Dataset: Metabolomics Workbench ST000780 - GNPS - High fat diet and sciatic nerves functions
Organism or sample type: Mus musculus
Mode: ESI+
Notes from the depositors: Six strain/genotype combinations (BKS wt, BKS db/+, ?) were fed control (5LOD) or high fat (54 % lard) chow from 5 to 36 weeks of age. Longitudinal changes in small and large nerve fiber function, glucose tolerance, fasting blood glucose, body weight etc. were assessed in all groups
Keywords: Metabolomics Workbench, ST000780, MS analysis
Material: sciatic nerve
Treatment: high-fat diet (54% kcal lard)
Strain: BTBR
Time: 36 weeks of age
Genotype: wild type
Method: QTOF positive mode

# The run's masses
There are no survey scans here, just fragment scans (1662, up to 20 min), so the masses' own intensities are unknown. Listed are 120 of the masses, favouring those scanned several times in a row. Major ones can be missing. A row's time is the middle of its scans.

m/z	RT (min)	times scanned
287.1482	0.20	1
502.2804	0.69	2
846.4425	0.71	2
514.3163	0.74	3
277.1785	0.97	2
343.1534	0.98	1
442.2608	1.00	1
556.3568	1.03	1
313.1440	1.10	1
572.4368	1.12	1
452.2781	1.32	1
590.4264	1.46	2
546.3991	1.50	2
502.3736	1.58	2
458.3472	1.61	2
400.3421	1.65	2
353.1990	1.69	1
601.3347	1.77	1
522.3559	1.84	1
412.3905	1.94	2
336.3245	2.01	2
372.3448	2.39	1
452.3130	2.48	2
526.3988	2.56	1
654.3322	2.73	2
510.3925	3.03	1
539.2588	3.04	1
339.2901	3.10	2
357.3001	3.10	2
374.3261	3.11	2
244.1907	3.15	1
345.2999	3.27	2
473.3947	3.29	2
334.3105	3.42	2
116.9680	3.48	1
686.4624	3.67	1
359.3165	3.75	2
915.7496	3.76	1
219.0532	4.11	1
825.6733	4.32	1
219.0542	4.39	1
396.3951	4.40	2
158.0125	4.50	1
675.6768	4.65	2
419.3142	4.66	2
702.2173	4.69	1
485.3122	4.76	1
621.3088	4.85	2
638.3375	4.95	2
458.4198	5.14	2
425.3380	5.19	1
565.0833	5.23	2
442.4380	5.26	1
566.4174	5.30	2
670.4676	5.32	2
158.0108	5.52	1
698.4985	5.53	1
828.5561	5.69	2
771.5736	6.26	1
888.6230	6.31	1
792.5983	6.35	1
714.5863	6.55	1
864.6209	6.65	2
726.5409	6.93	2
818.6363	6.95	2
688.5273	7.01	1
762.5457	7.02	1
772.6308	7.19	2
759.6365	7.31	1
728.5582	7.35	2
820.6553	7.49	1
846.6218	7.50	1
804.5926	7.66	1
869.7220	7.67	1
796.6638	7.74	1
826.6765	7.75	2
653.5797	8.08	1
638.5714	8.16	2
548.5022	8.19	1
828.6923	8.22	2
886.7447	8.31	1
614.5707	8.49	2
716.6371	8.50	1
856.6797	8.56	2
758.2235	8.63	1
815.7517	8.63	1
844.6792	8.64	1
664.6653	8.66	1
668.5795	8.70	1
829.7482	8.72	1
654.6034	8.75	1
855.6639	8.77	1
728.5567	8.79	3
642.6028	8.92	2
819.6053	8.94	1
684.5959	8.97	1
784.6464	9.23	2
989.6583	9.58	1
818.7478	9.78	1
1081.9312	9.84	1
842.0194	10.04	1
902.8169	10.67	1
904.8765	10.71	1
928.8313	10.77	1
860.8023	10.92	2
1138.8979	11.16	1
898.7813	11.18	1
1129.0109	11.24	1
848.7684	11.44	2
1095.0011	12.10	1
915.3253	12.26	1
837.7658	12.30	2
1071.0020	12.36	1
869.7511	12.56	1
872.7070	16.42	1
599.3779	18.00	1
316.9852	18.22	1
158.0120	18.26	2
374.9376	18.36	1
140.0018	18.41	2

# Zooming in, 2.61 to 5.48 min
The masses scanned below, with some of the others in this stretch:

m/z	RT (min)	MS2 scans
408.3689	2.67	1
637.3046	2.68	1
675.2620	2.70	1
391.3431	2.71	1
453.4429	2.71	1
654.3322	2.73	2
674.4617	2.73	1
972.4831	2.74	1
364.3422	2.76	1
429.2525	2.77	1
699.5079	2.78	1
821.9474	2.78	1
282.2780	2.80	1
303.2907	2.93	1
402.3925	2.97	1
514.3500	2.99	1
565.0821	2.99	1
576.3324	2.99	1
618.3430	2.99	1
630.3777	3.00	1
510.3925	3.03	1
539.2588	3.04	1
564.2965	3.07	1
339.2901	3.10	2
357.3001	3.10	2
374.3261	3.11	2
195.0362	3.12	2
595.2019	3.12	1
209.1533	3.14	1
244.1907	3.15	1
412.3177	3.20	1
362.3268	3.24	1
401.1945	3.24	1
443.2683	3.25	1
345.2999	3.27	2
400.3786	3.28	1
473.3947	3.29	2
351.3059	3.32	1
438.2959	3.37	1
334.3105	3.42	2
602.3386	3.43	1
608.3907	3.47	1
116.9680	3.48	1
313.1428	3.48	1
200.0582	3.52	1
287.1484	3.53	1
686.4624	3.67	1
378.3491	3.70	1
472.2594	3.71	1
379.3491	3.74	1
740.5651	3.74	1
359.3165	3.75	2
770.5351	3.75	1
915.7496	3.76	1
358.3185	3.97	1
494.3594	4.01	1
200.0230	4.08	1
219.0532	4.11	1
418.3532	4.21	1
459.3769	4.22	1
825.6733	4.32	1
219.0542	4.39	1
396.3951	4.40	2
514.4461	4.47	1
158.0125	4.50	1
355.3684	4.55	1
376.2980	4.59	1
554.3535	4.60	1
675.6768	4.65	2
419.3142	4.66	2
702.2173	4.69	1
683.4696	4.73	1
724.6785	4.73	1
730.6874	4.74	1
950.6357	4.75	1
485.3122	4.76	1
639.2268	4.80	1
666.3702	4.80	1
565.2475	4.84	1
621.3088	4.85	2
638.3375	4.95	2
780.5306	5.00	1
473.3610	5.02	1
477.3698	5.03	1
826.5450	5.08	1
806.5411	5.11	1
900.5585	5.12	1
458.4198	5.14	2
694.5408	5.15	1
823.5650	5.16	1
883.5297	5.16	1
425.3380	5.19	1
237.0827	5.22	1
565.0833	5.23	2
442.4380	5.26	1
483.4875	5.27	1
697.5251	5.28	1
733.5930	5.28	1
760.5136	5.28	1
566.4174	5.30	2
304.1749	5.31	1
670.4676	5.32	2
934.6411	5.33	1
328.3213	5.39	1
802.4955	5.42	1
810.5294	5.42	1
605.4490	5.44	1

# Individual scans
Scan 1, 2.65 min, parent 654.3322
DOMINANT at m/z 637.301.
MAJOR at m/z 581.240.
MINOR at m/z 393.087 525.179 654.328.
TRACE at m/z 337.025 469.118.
Peaks explained: 581.240 C29H43O8P2+, 525.179 C25H35O8P2+. Ion formula probably C33H54NO8P2+.

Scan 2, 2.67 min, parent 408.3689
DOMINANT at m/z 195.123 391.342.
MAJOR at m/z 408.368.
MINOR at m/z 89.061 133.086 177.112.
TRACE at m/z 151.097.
Losses from the precursor: NH3 to 391.342. Assigned product ions: 391.342 C22H47O5+, 195.123 C8H19O5+, 151.097 C6H15O4+. Tentatively 2-[2-[2-(2-tetradecoxyethoxy)ethoxy]ethoxy]ethanol, CCCCCCCCCCCCCCOCCOCCOCCOCCO or a related isomer (C22H46O5, [M+NH4]+).

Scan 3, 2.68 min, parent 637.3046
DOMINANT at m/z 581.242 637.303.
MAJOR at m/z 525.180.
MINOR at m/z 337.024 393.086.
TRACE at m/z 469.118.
Losses from the precursor: C4H8 to 581.242. Ion formula probably C33H51O8P2+. This ion alone may not settle the call.

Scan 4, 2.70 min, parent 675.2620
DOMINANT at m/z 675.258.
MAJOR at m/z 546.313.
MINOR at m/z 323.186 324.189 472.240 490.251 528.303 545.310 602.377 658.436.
Ion formula probably C33H50KO8P2+. This ion alone may not settle the call.

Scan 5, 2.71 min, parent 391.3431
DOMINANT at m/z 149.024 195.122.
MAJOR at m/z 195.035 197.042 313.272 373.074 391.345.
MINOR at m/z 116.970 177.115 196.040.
Appears at about the same time as scan 2, and the two masses fit one molecule, C22H46O5, as [M+NH4]+ there and [M+H]+ here. The ion is then C22H47O5+.

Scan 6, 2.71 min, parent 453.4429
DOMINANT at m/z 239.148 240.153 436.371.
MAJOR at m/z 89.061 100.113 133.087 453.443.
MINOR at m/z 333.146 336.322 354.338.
Fragments with one fitting formula: 133.087 C6H13O3+, 100.113 C6H14N+. No formula scored well. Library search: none.

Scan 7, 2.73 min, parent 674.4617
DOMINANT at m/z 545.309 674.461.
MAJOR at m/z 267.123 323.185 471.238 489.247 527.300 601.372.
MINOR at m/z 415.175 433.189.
Likely CC(C)(C)c1cc(CCC(=O)OCC(CO)(CO)COC(=O)CCc2cc(C(C)(C)C)c(O)c(C(C)(C)C)c2)cc(C(C)(C)C)c1O (C39H60O8, [M+NH4]+). Class: Benzene and substituted derivatives.
Possible structures for C39H60O8 [M+NH4]+ (probability): CC(C)(C)c1cc(CCC(=O)OCC(CO)(CO)COC(=O)CCc2cc(C(C)(C)C)c(O)c(C(C)(C)C)c2)cc(C(C)(C)C)c1O: 71% | something else: 29%

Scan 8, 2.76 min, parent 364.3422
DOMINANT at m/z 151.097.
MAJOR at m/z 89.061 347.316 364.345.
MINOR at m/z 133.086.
Losses from the precursor: NH3 to 347.316. Fragments: 347.316 C20H43O4+, 151.097 C6H15O4+. [M+NH4]+ of C20H42O4; probably 2-[2-(2-tetradecoxyethoxy)ethoxy]ethanol, CCCCCCCCCCCCCCOCCOCCOCCO or a near isomer. Class: Organooxygen compounds.

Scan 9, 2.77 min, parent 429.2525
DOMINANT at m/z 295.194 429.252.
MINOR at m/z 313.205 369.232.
Losses from the precursor: C2H4O2 to 369.232. Ranked ion formulas (unconfirmed): C28H33N2O2+, score 0.25; C19H43O6P2+, score 0.18. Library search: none.

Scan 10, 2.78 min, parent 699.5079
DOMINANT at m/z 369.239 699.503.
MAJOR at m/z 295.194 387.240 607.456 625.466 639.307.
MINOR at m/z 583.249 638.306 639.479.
Ranked ion formulas (unconfirmed): C38H72N2O7P+, score 0.08. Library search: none.

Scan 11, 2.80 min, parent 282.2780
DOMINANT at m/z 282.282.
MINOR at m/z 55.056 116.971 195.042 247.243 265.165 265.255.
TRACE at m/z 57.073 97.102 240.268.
Losses from the precursor: C2H2O to 240.268. Peaks explained: 247.243 C18H31+, 240.268 C16H34N+, 97.102 C7H13+. C18H36NO+; most likely C18H35NO as [M+H]+. No structure assigned.

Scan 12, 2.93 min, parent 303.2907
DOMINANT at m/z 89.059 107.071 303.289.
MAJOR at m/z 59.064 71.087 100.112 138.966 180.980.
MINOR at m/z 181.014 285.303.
Fragments with one fitting formula: 107.071 C4H11O3+, 100.112 C6H14N+, 89.059 C4H9O2+. No formula scored well. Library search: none.

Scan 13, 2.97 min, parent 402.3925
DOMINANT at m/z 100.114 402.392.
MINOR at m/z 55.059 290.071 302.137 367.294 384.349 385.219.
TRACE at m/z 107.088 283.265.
Ion formula probably C24H52NO3+. This scan alone may not settle the call.

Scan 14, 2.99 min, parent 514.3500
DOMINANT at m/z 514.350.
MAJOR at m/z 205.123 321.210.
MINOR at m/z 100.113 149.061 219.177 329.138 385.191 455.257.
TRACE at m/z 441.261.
Fragments with one fitting formula: 100.113 C6H14N+. No formula scored well. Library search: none.

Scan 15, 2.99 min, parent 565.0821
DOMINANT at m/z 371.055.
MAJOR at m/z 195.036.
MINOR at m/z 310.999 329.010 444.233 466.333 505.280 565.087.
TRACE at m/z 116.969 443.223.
Ranked ion formulas (unconfirmed): C16H27N2O16P2+, score 0.19. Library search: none.

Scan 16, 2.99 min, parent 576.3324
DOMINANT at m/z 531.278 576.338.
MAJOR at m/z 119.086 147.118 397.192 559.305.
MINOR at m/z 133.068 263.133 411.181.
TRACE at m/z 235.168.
Losses from the precursor: NH3 to 559.305, C2H7N to 531.278. Fragments with one fitting formula: 119.086 C9H11+. No formula scored well. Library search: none.

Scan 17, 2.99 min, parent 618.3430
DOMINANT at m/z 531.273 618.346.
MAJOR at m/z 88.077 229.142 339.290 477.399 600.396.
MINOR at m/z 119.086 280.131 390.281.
Fragments with one fitting formula: 119.086 C9H11+, 88.077 C4H10NO+. No formula scored well. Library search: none.

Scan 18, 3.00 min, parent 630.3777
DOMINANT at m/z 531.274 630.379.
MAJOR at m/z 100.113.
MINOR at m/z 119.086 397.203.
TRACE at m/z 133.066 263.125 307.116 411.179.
Fragments with one fitting formula: 119.086 C9H11+, 100.113 C6H14N+. No formula scored well. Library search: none.

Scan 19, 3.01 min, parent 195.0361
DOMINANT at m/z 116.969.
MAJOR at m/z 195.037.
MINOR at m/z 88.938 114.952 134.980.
Reads as inorganic or metal-containing ion.

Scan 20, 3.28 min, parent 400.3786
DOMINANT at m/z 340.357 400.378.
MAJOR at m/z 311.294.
Composition C24H50NO3+; not identified further.

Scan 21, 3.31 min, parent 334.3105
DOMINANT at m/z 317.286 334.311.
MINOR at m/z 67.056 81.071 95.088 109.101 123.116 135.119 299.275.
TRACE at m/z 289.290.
Fragment formulas: 317.286 C22H37O+, 81.071 C6H9+. Composition C22H40NO+; not identified further.

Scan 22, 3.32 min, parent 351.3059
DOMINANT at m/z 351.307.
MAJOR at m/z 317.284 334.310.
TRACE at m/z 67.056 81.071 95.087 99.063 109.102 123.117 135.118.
Fragments with one fitting formula: 135.118 C10H15+, 123.117 C9H15+, 109.102 C8H13+, 95.087 C7H11+, 81.071 C6H9+. No formula scored well. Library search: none.

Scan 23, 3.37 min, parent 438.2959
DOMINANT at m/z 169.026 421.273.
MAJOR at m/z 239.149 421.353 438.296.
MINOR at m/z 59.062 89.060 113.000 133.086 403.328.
Fragments with one fitting formula: 89.060 C4H9O2+. Ranked ion formulas (unconfirmed): C21H45NO6P+, score 0.64. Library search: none.

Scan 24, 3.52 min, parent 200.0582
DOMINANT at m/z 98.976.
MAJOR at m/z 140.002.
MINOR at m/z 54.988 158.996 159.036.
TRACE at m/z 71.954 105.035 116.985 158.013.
Reads as calcium adduct ion (CaC7H14NO3+).

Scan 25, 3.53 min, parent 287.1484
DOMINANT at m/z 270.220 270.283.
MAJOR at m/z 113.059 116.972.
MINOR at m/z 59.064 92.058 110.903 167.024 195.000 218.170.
Ion formula probably C14H23O6+. This ion alone may not settle the call.

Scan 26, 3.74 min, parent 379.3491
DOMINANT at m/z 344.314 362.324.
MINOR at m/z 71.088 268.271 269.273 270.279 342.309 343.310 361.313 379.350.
Losses from the precursor: NH3 to 362.324, H2O + NH3 to 344.314. No formula scored well. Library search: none.

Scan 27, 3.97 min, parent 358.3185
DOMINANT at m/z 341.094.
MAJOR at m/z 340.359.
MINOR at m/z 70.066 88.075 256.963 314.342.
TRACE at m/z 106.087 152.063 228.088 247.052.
Fragments with one fitting formula: 88.075 C4H10NO+, 70.066 C4H8N+. No formula scored well. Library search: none.

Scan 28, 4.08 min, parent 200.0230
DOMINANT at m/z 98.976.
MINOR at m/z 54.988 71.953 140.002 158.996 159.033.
Reads as calcium adduct ion (CaC6H10NO4+).

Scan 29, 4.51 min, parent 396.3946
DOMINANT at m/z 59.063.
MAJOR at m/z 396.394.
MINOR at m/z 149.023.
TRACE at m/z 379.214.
Ion formula probably C24H50N3O+. This ion alone may not settle the call. Some main peaks are unassigned, so the spectrum may be mixed.

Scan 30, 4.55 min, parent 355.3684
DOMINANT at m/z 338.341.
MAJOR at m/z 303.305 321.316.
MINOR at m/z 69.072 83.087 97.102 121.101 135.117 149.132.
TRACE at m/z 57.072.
Assigned ions: 338.341 C22H44NO+, 135.117 C10H15+, 83.087 C6H11+. Ion formula probably C22H47N2O+.

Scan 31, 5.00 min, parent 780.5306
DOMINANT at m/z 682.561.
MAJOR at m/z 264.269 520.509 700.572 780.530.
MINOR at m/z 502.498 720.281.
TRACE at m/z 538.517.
C40H78NO11S+; most likely C40H77NO11S as [M+H]+. No structure assigned.

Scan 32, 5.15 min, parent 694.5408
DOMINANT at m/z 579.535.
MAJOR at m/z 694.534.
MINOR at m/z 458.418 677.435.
Ranked ion formulas (unconfirmed): C44H72NO5+, score 0.18. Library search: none.

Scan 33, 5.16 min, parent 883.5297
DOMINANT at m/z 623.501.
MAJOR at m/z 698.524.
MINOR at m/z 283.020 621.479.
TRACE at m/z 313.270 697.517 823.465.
C47H80O13P+; most likely C47H79O13P as [M+H]+. No structure assigned.

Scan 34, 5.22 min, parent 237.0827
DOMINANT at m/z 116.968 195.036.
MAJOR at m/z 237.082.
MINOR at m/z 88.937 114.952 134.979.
Reads as inorganic or metal-containing ion.

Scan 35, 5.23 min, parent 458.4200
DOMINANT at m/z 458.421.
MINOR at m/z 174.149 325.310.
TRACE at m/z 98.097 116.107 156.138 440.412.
C27H56NO4+; most likely C27H55NO4 as [M+H]+. No structure assigned. Class: Fatty Acyls.
Possible structures for C27H55NO4 [M+H]+ (probability): CCCCCCCCCCCCCCCCCC(=O)OC(C)CN(CC(C)O)CC(C)O (in silico): 10% | something else: 90%

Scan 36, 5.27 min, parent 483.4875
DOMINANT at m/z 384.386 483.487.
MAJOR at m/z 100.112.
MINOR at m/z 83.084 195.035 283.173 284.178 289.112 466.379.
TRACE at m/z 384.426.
Ion formula probably C30H63N2O2+. This ion alone may not settle the call.

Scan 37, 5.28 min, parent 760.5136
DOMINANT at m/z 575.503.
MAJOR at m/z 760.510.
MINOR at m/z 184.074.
Ion formula probably C40H75NO10P+. Class: Glycerophospholipids.

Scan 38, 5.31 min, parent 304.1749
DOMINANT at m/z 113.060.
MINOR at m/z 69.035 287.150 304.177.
Losses from the precursor: NH3 to 287.150. Assigned product ions: 287.150 C14H23O6+, 113.060 C6H9O2+. Tentatively C=C(C)C(=O)OCCOCCOCCOC(=O)C(=C)C or a related isomer (C14H22O6, [M+NH4]+). Class: Carboxylic acids and derivatives.
Possible structures for C14H22O6 [M+NH4]+ (probability): C=C(C)C(=O)OCCOCCOCCOC(=O)C(=C)C: 47% | something else: 53%

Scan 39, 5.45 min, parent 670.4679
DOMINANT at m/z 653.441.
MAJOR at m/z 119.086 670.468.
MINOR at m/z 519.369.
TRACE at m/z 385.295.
Losses from the precursor: NH3 to 653.441. Fragment formulas: 653.441 C40H61O7+, 119.086 C9H11+. C40H64NO7+; most likely C40H60O7 as [M+NH4]+. No structure assigned.

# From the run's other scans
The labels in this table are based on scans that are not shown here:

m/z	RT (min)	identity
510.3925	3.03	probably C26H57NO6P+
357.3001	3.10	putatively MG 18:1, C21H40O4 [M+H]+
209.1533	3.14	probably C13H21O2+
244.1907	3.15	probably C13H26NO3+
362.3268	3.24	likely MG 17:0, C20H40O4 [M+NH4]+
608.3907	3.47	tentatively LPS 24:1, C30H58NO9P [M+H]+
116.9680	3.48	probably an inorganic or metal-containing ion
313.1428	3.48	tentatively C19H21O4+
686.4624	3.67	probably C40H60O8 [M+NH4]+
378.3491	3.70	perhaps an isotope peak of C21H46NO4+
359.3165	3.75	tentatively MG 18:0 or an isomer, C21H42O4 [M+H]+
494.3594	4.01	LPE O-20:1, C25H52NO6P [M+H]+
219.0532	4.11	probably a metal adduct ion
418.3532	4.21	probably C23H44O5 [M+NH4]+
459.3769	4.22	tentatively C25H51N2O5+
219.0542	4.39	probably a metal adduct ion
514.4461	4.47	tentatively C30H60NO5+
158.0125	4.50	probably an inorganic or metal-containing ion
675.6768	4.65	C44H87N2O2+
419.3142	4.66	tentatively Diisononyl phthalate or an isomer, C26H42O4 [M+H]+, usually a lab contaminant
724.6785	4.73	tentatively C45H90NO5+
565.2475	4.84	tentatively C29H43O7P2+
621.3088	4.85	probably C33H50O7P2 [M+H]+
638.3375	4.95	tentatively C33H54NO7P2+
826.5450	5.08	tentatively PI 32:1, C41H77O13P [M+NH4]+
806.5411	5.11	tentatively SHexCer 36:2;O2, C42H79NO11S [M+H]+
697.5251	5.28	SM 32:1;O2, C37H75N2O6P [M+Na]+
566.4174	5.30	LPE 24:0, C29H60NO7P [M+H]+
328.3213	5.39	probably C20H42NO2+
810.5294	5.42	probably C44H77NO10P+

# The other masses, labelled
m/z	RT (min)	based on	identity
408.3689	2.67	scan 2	tentatively 2-[2-[2-(2-tetradecoxyethoxy)ethoxy]ethoxy]ethanol or an isomer, C22H46O5 [M+NH4]+, usually a lab contaminant
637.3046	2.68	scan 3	tentatively C33H51O8P2+
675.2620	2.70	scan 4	tentatively C33H50KO8P2+
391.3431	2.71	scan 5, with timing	probably [M+H]+ of the molecule that gives 408.3689 (C22H46O5), usually a lab contaminant
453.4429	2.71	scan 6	no label
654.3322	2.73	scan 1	tentatively C33H54NO8P2+
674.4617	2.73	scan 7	likely CC(C)(C)c1cc(CCC(=O)OCC(CO)(CO)COC(=O)CCc2cc(C(C)(C)C)c(O)c(C(C)(C)C)c2)cc(C(C)(C)C)c1O, C39H60O8 [M+NH4]+, usually a lab contaminant
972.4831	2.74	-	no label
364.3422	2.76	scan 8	likely 2-[2-(2-tetradecoxyethoxy)ethoxy]ethanol or an isomer, C20H42O4 [M+NH4]+, usually a lab contaminant
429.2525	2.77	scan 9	no label
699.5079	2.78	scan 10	no label
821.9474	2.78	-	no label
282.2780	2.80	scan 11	probably C18H35NO [M+H]+
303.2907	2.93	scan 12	no label
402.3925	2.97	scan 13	tentatively C24H52NO3+
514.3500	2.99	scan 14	no label
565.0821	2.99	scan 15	no label
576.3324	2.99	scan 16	no label
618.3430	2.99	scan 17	no label
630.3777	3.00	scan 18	no label
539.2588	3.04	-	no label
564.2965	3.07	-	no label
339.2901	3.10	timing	probably [M+H-H2O]+ of the molecule that gives 357.3001 (putatively MG 18:1)
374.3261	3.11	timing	probably [M+NH4]+ of the molecule that gives 357.3001 (putatively MG 18:1)
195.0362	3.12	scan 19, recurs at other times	probably an inorganic or metal-containing ion (perhaps background, or a peak's tail)
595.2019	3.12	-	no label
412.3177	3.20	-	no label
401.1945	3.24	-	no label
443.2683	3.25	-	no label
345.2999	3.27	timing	probably [M+H]+ of the molecule that gives 362.3268 (likely MG 17:0)
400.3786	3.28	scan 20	C24H50NO3+
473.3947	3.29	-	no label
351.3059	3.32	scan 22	no label
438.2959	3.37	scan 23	no label
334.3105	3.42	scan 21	C22H40NO+
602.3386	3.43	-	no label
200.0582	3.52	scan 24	probably a calcium adduct ion
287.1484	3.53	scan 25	tentatively C14H23O6+
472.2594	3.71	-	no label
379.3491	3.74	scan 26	no label
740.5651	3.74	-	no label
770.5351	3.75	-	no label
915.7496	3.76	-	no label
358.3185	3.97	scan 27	no label
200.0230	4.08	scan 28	probably a calcium adduct ion
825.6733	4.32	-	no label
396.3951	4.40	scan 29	tentatively C24H50N3O+ (the spectrum may be mixed)
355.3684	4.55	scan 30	tentatively C22H47N2O+
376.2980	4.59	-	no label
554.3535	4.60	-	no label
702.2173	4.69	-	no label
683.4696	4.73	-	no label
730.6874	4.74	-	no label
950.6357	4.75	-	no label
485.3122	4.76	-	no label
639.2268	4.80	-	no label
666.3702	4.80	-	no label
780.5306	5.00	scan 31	probably C40H77NO11S [M+H]+
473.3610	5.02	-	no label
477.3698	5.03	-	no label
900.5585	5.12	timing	probably [M+NH4]+ of the molecule that gives 883.5297 (C47H79O13P)
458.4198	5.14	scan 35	probably C27H55NO4 [M+H]+
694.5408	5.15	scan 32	no label
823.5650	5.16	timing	probably [M+NH4]+ of the molecule that gives 806.5411 (tentatively SHexCer 36:2;O2)
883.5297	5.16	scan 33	probably C47H79O13P [M+H]+
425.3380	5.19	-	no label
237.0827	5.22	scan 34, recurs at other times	probably an inorganic or metal-containing ion (perhaps background, or a peak's tail)
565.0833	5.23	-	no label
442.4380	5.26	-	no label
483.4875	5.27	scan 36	tentatively C30H63N2O2+
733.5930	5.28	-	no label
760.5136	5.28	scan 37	tentatively C40H75NO10P+
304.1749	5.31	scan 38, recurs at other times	tentatively C=C(C)C(=O)OCCOCCOCCOC(=O)C(=C)C or an isomer, C14H22O6 [M+NH4]+, usually a lab contaminant (perhaps background, or a peak's tail)
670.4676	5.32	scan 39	probably C40H60O7 [M+NH4]+
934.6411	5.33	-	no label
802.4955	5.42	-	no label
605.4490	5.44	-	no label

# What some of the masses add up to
- At 2.67 min, 2 masses probably come from one molecule, tentatively 2-[2-[2-(2-tetradecoxyethoxy)ethoxy]ethoxy]ethanol or an isomer (C22H46O5), usually a lab contaminant: 408.3689 [M+NH4]+ and 391.3431 [M+H]+.
- At 3.10 min, 3 masses probably come from one molecule, putatively MG 18:1 (C21H40O4): 357.3001 [M+H]+, 374.3261 [M+NH4]+ and 339.2901 [M+H-H2O]+.
- At 3.24 min, 2 masses probably come from one molecule, likely MG 17:0 (C20H40O4): 362.3268 [M+NH4]+ and 345.2999 [M+H]+.
- At 5.11 min, 2 masses probably come from one molecule, tentatively SHexCer 36:2;O2 (C42H79NO11S): 806.5411 [M+H]+ and 823.5650 [M+NH4]+.
- At 5.16 min, 2 masses probably come from one molecule, C47H79O13P: 883.5297 [M+H]+ and 900.5585 [M+NH4]+.